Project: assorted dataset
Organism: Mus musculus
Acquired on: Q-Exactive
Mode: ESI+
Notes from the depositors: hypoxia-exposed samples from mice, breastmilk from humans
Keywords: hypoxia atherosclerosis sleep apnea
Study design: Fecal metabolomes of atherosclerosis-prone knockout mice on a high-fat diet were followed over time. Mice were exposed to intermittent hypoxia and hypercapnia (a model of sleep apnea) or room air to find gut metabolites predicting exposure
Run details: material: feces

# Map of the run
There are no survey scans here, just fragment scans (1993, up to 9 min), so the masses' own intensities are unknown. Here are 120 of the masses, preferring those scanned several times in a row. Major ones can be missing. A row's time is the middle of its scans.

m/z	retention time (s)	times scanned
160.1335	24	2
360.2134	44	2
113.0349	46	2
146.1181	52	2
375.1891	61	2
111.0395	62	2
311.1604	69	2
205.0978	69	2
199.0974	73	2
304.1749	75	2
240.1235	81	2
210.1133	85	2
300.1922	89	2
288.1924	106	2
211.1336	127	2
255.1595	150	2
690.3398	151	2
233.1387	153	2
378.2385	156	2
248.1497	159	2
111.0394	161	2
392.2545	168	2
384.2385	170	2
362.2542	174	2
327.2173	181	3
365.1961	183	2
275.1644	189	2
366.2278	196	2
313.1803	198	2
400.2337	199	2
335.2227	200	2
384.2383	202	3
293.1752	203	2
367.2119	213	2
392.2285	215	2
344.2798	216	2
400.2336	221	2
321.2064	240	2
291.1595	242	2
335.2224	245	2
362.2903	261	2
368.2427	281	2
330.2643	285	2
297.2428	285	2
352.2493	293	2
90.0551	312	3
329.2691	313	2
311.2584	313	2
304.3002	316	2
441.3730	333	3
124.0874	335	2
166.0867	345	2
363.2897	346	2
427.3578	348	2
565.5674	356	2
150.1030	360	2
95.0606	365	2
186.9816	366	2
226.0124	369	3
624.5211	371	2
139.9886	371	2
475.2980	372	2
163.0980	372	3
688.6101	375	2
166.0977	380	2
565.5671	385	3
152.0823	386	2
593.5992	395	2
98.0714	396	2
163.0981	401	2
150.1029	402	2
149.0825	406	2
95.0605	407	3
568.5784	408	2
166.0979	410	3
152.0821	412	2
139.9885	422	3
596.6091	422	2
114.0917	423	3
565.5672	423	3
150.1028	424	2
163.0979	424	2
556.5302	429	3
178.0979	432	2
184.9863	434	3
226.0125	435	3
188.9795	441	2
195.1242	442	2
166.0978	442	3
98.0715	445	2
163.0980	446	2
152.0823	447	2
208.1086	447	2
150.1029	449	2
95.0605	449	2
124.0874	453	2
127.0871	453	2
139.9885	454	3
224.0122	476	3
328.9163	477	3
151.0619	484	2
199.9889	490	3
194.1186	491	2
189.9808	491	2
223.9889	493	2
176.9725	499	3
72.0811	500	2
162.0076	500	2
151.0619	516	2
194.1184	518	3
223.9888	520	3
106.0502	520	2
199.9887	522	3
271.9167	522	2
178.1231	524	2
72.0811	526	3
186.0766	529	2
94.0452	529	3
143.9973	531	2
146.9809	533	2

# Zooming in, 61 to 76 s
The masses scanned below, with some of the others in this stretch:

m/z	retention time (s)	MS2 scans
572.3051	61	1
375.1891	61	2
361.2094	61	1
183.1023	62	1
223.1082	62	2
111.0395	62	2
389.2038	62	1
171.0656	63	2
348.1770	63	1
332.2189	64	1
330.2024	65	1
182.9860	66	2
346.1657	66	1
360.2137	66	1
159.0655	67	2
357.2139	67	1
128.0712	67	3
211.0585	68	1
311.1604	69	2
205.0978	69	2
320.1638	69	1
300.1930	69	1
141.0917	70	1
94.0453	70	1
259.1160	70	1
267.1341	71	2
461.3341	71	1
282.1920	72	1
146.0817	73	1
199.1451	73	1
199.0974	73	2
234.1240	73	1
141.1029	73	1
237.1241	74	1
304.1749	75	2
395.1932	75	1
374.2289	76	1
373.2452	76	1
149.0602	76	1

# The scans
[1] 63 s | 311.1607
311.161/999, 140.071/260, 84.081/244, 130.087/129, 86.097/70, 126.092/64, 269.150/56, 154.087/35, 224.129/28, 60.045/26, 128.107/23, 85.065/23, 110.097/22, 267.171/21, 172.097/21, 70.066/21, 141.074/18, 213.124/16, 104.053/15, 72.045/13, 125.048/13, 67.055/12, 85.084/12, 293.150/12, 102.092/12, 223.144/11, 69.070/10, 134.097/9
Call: C15H23N2O5+; most likely C15H22N2O5 as [M+H]+. No structure assigned. Confidence 0.98. Class: Carboxylic acids and derivatives.
Chance of each structure for C15H22N2O5 [M+H]+:
COc1cn(CCCCC(NC(C)=O)C(=O)O)c(C)cc1=O (in silico), p=0.07
CCc1c(O)c(=O)ccn1CCCCC(NC(C)=O)C(=O)O (in silico), p=0.03
something else, p=0.90
Fragment ions:
60.045 = C2H6NO+
67.055 = C5H7+
70.066 = C4H8N+
72.045 = C3H6NO+
84.081 = C5H10N+
85.065 = C5H9O+
86.097 = C5H12N+
102.092 = C5H12NO+
110.097 = C7H12N+
126.092 = C7H12NO+
128.107 = C7H14NO+
130.087 = C6H12NO2+
140.071 = C7H10NO2+
154.087 = C8H12NO2+
172.097 = C8H14NO3+
213.124 = C10H17N2O3+ loss of C5H6O2
223.144 = C12H19N2O2+ loss of C3H4O3
224.129 = C12H18NO3+ loss of C3H5NO2
267.171 = C14H23N2O3+ loss of CO2
269.150 = C13H21N2O4+ loss of C2H2O
293.150 = C15H21N2O4+ loss of H2O
311.161 = C15H23N2O5+ precursor

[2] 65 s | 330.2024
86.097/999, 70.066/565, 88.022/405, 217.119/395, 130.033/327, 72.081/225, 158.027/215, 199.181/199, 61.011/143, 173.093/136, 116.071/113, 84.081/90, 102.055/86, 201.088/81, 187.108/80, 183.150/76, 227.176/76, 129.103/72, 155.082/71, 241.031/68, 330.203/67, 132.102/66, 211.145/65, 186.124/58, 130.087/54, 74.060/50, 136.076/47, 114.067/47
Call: C15H28N3O5+; most likely C15H27N3O5 as [M+H]+. No structure assigned. Confidence 0.95.
Chance of each structure for C15H27N3O5 [M+H]+:
Ile-Pro-Thr, CCC(C)C(N)C(=O)N1CCCC1C(=O)NC(C(=O)O)C(C)O, p=0.09
Leu-Pro-Thr, CC(C)CC(N)C(=O)N1CCCC1C(=O)NC(C(=O)O)C(C)O, p=0.06
something else, p=0.85
Fragment ions:
70.066 = C4H8N+
72.081 = C4H10N+
74.060 = C3H8NO+
84.081 = C5H10N+
86.097 = C5H12N+
102.055 = C4H8NO2+
114.067 = C4H8N3O+
116.071 = C5H10NO2+
129.103 = C6H13N2O+
130.087 = C6H12NO2+
132.102 = C6H14NO2+
136.076 = C8H10NO+
155.082 = C7H11N2O2+
173.093 = C7H13N2O3+
183.150 = C10H19N2O+
186.124 = C8H16N3O2+
187.108 = C8H15N2O3+
199.181 = C11H23N2O+
201.088 = C8H13N2O4+
211.145 = C11H19N2O2+
217.119 = C9H17N2O4+
227.176 = C12H23N2O2+
330.203 = C15H28N3O5+ precursor

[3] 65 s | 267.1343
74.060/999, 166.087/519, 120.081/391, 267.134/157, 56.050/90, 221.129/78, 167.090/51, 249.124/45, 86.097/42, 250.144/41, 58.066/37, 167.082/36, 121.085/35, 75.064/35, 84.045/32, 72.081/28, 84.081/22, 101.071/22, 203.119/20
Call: Neutral formula C13H18N2O4 ([M+H]+); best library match H-Thr-Phe-OH, SMILES CC(O)C(N)C(=O)NC(Cc1ccccc1)C(=O)O. Compound class: Organic acids and derivatives > Carboxylic acids and derivatives.
Fragment ions:
56.050 = C3H6N+
58.066 = C3H8N+
72.081 = C4H10N+
74.060 = C3H8NO+
84.045 = C4H6NO+
84.081 = C5H10N+
86.097 = C5H12N+
101.071 = C4H9N2O+
120.081 = C8H10N+ phenylalanine immonium
166.087 = C9H12NO2+ (piece *NC(Cc1ccccc1)C(=O)O)
203.119 = C12H15N2O+ loss of CH2O2 + H2O
221.129 = C12H17N2O2+ loss of CH2O2
249.124 = C13H17N2O3+ loss of H2O
267.134 = C13H19N2O4+ precursor

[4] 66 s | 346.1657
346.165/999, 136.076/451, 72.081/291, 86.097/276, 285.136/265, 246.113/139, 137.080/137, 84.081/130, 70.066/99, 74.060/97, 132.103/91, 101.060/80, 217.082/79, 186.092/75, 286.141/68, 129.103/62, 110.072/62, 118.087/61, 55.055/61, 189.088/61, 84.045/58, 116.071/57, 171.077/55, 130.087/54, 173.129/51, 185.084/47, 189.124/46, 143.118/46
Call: Fragments with one fitting formula: 173.129 C8H17N2O2+, 171.077 C7H11N2O3+, 143.118 C7H15N2O+, 136.076 C8H10NO+, 132.103 C6H14NO2+, 130.087 C6H12NO2+, 129.103 C6H13N2O+, 118.087 C5H12NO2+, 116.071 C5H10NO2+, 110.072 C5H8N3+, 101.060 C5H9O2+, 86.097 C5H12N+, 84.081 C5H10N+, 84.045 C4H6NO+, 74.060 C3H8NO+, 72.081 C4H10N+, 70.066 C4H8N+, 55.055 C4H7+. Possible markers: 136.076 (tyrosine immonium), 86.097 (leucine or isoleucine immonium), 84.081 (lysine or pipecolate immonium).

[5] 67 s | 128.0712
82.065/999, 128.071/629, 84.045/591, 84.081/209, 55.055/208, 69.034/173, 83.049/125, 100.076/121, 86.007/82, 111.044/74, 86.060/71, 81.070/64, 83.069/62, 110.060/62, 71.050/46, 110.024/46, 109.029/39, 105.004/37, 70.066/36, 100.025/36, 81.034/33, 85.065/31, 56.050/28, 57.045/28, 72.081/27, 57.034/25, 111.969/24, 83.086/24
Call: C6H10NO2+; most likely C6H9NO2 as [M+H]+. No structure assigned. Confidence 0.77.
Chance of each structure for C6H11NO3 [M+H-H2O]+:
Allysine, NC(CCCC=O)C(=O)O, p=0.10
5-oxo-norleucine, CC(=O)CCC(N)C(=O)O, p=0.05
something else, p=0.85
Fragment ions:
55.055 = C4H7+ loss of C2H3NO2
69.034 = C4H5O+ loss of C2H5NO
71.050 = C4H7O+ loss of C2H3NO
82.065 = C5H8N+ loss of CH2O2
83.049 = C5H7O+ loss of CH3NO
84.045 = C4H6NO+ loss of C2H4O
84.081 = C5H10N+ loss of CO2
86.060 = C4H8NO+ loss of C2H2O
100.076 = C5H10NO+ loss of CO
110.060 = C6H8NO+ loss of H2O
111.044 = C6H7O2+ loss of NH3
128.071 = C6H10NO2+ precursor

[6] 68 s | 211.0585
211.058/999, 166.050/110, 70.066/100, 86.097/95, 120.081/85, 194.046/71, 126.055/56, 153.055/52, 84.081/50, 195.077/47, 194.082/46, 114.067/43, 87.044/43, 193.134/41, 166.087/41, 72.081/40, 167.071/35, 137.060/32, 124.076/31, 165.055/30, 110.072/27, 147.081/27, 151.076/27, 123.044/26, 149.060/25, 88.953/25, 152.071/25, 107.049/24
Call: Fragments with one fitting formula: 123.044 C7H7O2+, 114.067 C4H8N3O+, 107.049 C7H7O+, 87.044 C4H7O2+.

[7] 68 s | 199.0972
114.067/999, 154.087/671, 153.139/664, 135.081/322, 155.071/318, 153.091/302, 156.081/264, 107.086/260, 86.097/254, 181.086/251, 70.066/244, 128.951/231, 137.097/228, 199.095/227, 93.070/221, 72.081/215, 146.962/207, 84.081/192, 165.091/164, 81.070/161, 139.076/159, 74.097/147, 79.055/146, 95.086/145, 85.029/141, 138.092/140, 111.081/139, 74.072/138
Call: Losses from the precursor: H2O to 181.086, CH2O2 to 153.091, C2H4O2 to 139.076, CH2O2 + H2O to 135.081. Fragments with one fitting formula: 156.081 C11H10N+, 155.071 C8H11O3+, 154.087 C8H12NO2+, 138.092 C8H12NO+, 137.097 C9H13O+, 135.081 C9H11O+, 111.081 C7H11O+, 107.086 C8H11+, 95.086 C7H11+, 93.070 C7H9+, 85.029 C4H5O2+, 81.070 C6H9+, 79.055 C6H7+, 74.072 C2H8N3+, 70.066 C4H8N+. Possible markers: 70.066 (proline immonium).

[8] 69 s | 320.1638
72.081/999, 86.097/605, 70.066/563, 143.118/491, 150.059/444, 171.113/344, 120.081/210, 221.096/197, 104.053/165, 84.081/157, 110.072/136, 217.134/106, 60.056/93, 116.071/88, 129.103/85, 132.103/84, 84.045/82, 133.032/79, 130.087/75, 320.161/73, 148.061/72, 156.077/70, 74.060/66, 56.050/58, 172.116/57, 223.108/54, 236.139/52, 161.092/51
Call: C13H26N3O4S+; most likely C13H25N3O4S as [M+H]+. No structure assigned. Confidence 0.99.
Chance of each structure for C13H25N3O4S [M+H]+:
Val-Ala-Met, CSCCC(NC(=O)C(C)NC(=O)C(N)C(C)C)C(=O)O, p=0.28
something else, p=0.72
Fragment ions:
56.050 = C3H6N+
70.066 = C4H8N+
72.081 = C4H10N+
74.060 = C3H8NO+
84.045 = C4H6NO+
84.081 = C5H10N+
86.097 = C5H12N+
104.053 = C4H10NS+
110.072 = C5H8N3+
116.071 = C5H10NO2+
120.081 = C8H10N+
129.103 = C6H13N2O+
130.087 = C6H12NO2+
132.103 = C6H14NO2+
133.032 = C5H9O2S+
143.118 = C7H15N2O+
148.061 = C5H10NO4+
150.059 = C5H12NO2S+
156.077 = C6H10N3O2+
161.092 = C6H13N2O3+
171.113 = C8H15N2O2+
217.134 = C13H17N2O+
221.096 = C8H17N2O3S+ loss of C5H9NO
223.108 = C11H15N2O3+
236.139 = C12H18N3O2+
320.161 = C13H26N3O4S+ precursor

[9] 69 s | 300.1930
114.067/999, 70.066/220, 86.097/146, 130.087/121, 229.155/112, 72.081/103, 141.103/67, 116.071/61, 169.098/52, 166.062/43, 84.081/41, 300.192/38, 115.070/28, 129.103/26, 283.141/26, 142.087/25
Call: C14H26N3O4+; most likely C14H25N3O4 as [M+H]+. No structure assigned. Confidence 0.98.
Chance of each structure for C14H25N3O4 [M+H]+:
Ala-Ile-Pro, CCC(C)C(NC(=O)C(C)N)C(=O)N1CCCC1C(=O)O, p=0.14
something else, p=0.86
Fragment ions:
70.066 = C4H8N+
72.081 = C4H10N+
84.081 = C5H10N+
86.097 = C5H12N+
114.067 = C4H8N3O+
130.087 = C6H12NO2+
141.103 = C7H13N2O+
169.098 = C8H13N2O2+
229.155 = C11H21N2O3+ loss of C3H5NO
300.192 = C14H26N3O4+ precursor

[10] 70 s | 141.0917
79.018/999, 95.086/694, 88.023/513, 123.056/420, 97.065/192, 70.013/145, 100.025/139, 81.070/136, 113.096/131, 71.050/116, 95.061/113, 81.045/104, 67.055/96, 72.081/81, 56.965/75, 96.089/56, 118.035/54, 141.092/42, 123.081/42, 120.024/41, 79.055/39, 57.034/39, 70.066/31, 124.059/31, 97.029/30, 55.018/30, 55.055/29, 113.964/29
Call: C8H13O2+; most likely C8H12O2 as [M+H]+. No structure assigned. Confidence 0.92.
Fragment ions:
67.055 = C5H7+ loss of C3H6O2
71.050 = C4H7O+ loss of C4H6O
79.018 = C5H3O+
81.070 = C6H9+ loss of C2H4O2
95.086 = C7H11+ loss of CH2O2
97.065 = C6H9O+ loss of C2H4O
113.096 = C7H13O+ loss of CO
123.081 = C8H11O+ loss of H2O
141.092 = C8H13O2+ precursor

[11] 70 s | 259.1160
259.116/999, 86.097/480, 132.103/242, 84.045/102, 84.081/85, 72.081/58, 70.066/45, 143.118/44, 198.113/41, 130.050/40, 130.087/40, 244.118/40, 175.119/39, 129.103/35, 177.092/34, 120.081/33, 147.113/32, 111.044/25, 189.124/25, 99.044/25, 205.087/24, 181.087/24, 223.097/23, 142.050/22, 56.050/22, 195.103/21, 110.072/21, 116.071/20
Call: Fragments with one fitting formula: 147.113 C6H15N2O2+, 143.118 C7H15N2O+, 130.087 C6H12NO2+, 129.103 C6H13N2O+, 120.081 C8H10N+, 111.044 C6H7O2+, 99.044 C5H7O2+, 86.097 C5H12N+, 84.081 C5H10N+, 84.045 C4H6NO+, 72.081 C4H10N+, 70.066 C4H8N+. Possible markers: 86.097 (leucine or isoleucine immonium), 84.081 (lysine or pipecolate immonium), 84.045 (glutamate or glutamine fragment).

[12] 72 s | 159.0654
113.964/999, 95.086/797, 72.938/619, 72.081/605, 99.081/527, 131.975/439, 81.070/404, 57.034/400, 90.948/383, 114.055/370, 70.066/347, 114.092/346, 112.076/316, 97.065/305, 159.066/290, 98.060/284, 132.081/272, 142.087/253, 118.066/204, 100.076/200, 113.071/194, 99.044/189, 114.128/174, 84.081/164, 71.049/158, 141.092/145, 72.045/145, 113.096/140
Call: Losses from the precursor: C2H4O2 to 99.044. Fragments with one fitting formula: 114.055 C5H8NO2+, 113.071 C5H9N2O+, 99.081 C6H11O+, 99.044 C5H7O2+, 98.060 C5H8NO+, 97.065 C6H9O+, 81.070 C6H9+, 71.049 C4H7O+, 57.034 C3H5O+.

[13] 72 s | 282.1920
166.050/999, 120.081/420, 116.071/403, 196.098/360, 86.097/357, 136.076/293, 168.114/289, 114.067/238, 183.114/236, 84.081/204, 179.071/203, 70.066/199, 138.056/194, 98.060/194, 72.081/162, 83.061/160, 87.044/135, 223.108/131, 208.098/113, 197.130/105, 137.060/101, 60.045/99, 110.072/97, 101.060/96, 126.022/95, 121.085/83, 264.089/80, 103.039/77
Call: Fragments with one fitting formula: 168.114 C8H14N3O+, 114.067 C4H8N3O+, 110.072 C5H8N3+, 86.097 C5H12N+, 83.061 C4H7N2+, 72.081 C4H10N+, 70.066 C4H8N+, 60.045 C2H6NO+. Possible markers: 86.097 (leucine or isoleucine immonium), 70.066 (proline immonium).

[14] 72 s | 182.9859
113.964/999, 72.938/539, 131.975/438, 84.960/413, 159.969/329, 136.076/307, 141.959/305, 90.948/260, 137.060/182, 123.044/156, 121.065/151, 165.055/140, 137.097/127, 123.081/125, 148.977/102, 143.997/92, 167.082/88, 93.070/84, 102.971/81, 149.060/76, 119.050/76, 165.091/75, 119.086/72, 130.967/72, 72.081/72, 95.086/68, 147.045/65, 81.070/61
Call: Reads as inorganic or metal-containing ion. Confidence 0.80.

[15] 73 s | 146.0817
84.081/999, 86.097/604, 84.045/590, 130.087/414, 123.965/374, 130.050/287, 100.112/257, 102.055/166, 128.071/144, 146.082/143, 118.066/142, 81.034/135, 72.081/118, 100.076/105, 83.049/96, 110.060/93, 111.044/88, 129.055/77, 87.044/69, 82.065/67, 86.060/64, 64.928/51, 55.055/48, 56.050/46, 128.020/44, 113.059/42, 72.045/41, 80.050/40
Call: C6H12NO3+; most likely C6H11NO3 as [M+H]+. No structure assigned. Confidence 0.81.
Fragment ions:
55.055 = C4H7+ loss of C2H5NO3
56.050 = C3H6N+ loss of C3H6O3
72.045 = C3H6NO+ loss of C3H6O2
72.081 = C4H10N+ loss of C2H2O3
81.034 = C5H5O+
82.065 = C5H8N+ loss of CH2O2 + H2O
83.049 = C5H7O+ loss of CH5NO2
84.045 = C4H6NO+ loss of C2H6O2
84.081 = C5H10N+ loss of CH2O3
86.060 = C4H8NO+ loss of C2H4O2
87.044 = C4H7O2+ loss of C2H5NO
100.076 = C5H10NO+ loss of CH2O2
102.055 = C4H8NO2+ loss of C2H4O
110.060 = C6H8NO+ loss of 2 H2O
111.044 = C6H7O2+ loss of H2O + NH3
128.071 = C6H10NO2+ loss of H2O
129.055 = C6H9O3+ loss of NH3
130.050 = C5H8NO3+ loss of CH4
146.082 = C6H12NO3+ precursor

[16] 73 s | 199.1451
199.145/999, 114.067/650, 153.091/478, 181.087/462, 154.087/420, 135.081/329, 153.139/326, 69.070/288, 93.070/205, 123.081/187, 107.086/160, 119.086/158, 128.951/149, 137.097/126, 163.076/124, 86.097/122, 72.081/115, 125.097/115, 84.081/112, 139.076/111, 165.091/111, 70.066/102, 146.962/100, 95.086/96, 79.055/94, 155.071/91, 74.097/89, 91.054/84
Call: Ion formula probably C10H19N2O2+. A better scan would help confirm this. Confidence 0.77.
Fragment ions:
69.070 = C5H9+
70.066 = C4H8N+
72.081 = C4H10N+
74.097 = C4H12N+
79.055 = C6H7+
84.081 = C5H10N+
86.097 = C5H12N+
91.054 = C7H7+
93.070 = C7H9+
95.086 = C7H11+
107.086 = C8H11+ loss of C2H8N2O2
119.086 = C9H11+
123.081 = C8H11O+ loss of C2H8N2O
125.097 = C8H13O+ loss of C2H6N2O
135.081 = C9H11O+
137.097 = C9H13O+ loss of CH6N2O
139.076 = C8H11O2+ loss of C2H8N2
153.091 = C9H13O2+ loss of CH6N2
153.139 = C9H17N2+ loss of CH2O2
154.087 = C8H12NO2+ loss of C2H7N
199.145 = C10H19N2O2+ precursor

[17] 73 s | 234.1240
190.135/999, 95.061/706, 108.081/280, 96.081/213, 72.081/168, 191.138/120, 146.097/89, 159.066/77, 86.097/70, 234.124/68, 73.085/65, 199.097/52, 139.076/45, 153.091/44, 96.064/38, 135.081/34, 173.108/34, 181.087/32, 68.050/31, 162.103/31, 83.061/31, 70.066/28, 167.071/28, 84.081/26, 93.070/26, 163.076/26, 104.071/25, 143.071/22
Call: C12H16N3O2+; most likely C12H15N3O2 as [M+H]+. No structure assigned. Confidence 0.77.
Chance of each structure for C12H15N3O2 [M+H]+:
Cc1ccc(C)n1C(Cc1cnc[nH]1)C(=O)O, p=0.36
something else, p=0.64
Fragment ions:
72.081 = C4H10N+
86.097 = C5H12N+
95.061 = C5H7N2+
96.081 = C6H10N+
108.081 = C7H10N+
139.076 = C8H11O2+ loss of C4H5N3
146.097 = C10H12N+ loss of C2H4N2O2
153.091 = C9H13O2+ loss of C3H3N3
190.135 = C11H16N3+ loss of CO2
234.124 = C12H16N3O2+ precursor

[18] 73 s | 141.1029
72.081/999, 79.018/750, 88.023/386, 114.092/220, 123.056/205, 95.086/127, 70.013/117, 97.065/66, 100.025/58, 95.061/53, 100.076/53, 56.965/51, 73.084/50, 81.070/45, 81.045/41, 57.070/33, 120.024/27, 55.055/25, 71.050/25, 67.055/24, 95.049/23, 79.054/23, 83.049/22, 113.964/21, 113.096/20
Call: C7H13N2O+; most likely C7H12N2O as [M+H]+. No structure assigned. Some main peaks are unassigned, so the spectrum may be mixed.

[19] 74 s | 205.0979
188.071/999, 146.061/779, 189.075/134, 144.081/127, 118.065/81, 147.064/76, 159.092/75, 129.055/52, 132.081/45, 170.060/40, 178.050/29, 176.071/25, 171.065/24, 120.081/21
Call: Level 2: Tryptophan | C11H12N2O2 | [M+H]+ | NC(Cc1c[nH]c2ccccc12)C(=O)O Alternative with the same formula: O=C(O)CNCc1c[nH]c2ccccc12. Compound class: Organoheterocyclic compounds / Indoles and derivatives.
Fragment ions:
118.065 = C8H8N+ loss of C3H5NO2
132.081 = C9H10N+ loss of C2H3NO2
144.081 = C10H10N+ loss of CH3NO2
146.061 = C9H8NO+ loss of C2H5NO
159.092 = C10H11N2+ loss of CH2O2
170.060 = C11H8NO+ loss of H2O + NH3
188.071 = C11H10NO2+ loss of NH3

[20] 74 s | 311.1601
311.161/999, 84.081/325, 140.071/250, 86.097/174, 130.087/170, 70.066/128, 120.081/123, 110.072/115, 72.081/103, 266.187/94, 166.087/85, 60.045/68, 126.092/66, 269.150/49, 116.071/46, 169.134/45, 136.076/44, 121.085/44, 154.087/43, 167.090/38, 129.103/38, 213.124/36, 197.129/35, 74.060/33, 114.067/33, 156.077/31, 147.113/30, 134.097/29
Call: Ion formula probably C15H23N2O5+. Confidence 0.72.
Fragment ions:
60.045 = C2H6NO+
70.066 = C4H8N+
72.081 = C4H10N+
74.060 = C3H8NO+
84.081 = C5H10N+
86.097 = C5H12N+
116.071 = C5H10NO2+
120.081 = C8H10N+
126.092 = C7H12NO+
129.103 = C6H13N2O+
130.087 = C6H12NO2+
134.097 = C9H12N+
136.076 = C8H10NO+
140.071 = C7H10NO2+
147.113 = C6H15N2O2+
154.087 = C8H12NO2+
166.087 = C9H12NO2+
169.134 = C9H17N2O+
197.129 = C10H17N2O2+
213.124 = C10H17N2O3+ loss of C5H6O2
269.150 = C13H21N2O4+ loss of C2H2O
311.161 = C15H23N2O5+ precursor

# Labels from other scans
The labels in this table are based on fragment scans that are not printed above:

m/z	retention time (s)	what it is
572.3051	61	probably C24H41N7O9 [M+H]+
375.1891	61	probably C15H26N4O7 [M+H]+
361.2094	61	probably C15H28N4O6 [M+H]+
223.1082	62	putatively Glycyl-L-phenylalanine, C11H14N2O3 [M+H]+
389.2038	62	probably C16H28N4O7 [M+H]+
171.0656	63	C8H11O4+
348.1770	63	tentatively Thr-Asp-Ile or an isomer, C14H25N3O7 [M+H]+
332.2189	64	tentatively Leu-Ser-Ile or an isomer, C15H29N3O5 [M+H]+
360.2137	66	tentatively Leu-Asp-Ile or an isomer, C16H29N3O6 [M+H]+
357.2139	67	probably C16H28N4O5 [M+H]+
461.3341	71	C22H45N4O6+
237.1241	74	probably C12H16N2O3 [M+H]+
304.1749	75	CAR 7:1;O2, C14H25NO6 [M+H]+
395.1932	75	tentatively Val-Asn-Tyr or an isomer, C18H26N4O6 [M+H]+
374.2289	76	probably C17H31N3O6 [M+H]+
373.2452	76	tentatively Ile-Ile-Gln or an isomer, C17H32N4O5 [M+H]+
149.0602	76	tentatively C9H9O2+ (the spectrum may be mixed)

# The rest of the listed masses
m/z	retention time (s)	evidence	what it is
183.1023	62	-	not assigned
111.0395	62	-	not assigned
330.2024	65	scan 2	probably C15H27N3O5 [M+H]+
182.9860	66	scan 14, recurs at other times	probably an inorganic or metal-containing ion (perhaps background, or a peak's tail)
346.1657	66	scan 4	not assigned
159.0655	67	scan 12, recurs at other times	not assigned (perhaps background, or a peak's tail)
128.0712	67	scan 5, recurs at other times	probably C6H9NO2 [M+H]+ (perhaps background, or a peak's tail)
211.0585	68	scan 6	not assigned
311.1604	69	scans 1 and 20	probably C15H22N2O5 [M+H]+
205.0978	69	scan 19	putatively Tryptophan or an isomer, C11H12N2O2 [M+H]+
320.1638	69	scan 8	probably C13H25N3O4S [M+H]+
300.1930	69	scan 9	probably C14H25N3O4 [M+H]+
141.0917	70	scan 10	probably C8H12O2 [M+H]+
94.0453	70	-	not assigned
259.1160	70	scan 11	not assigned
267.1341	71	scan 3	putatively H-Thr-Phe-OH, C13H18N2O4 [M+H]+
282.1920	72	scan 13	not assigned
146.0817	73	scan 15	probably C6H11NO3 [M+H]+
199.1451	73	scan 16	tentatively C10H19N2O2+
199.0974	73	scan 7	not assigned
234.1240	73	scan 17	probably C12H15N3O2 [M+H]+
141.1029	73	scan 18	probably C7H12N2O [M+H]+ (the spectrum may be mixed)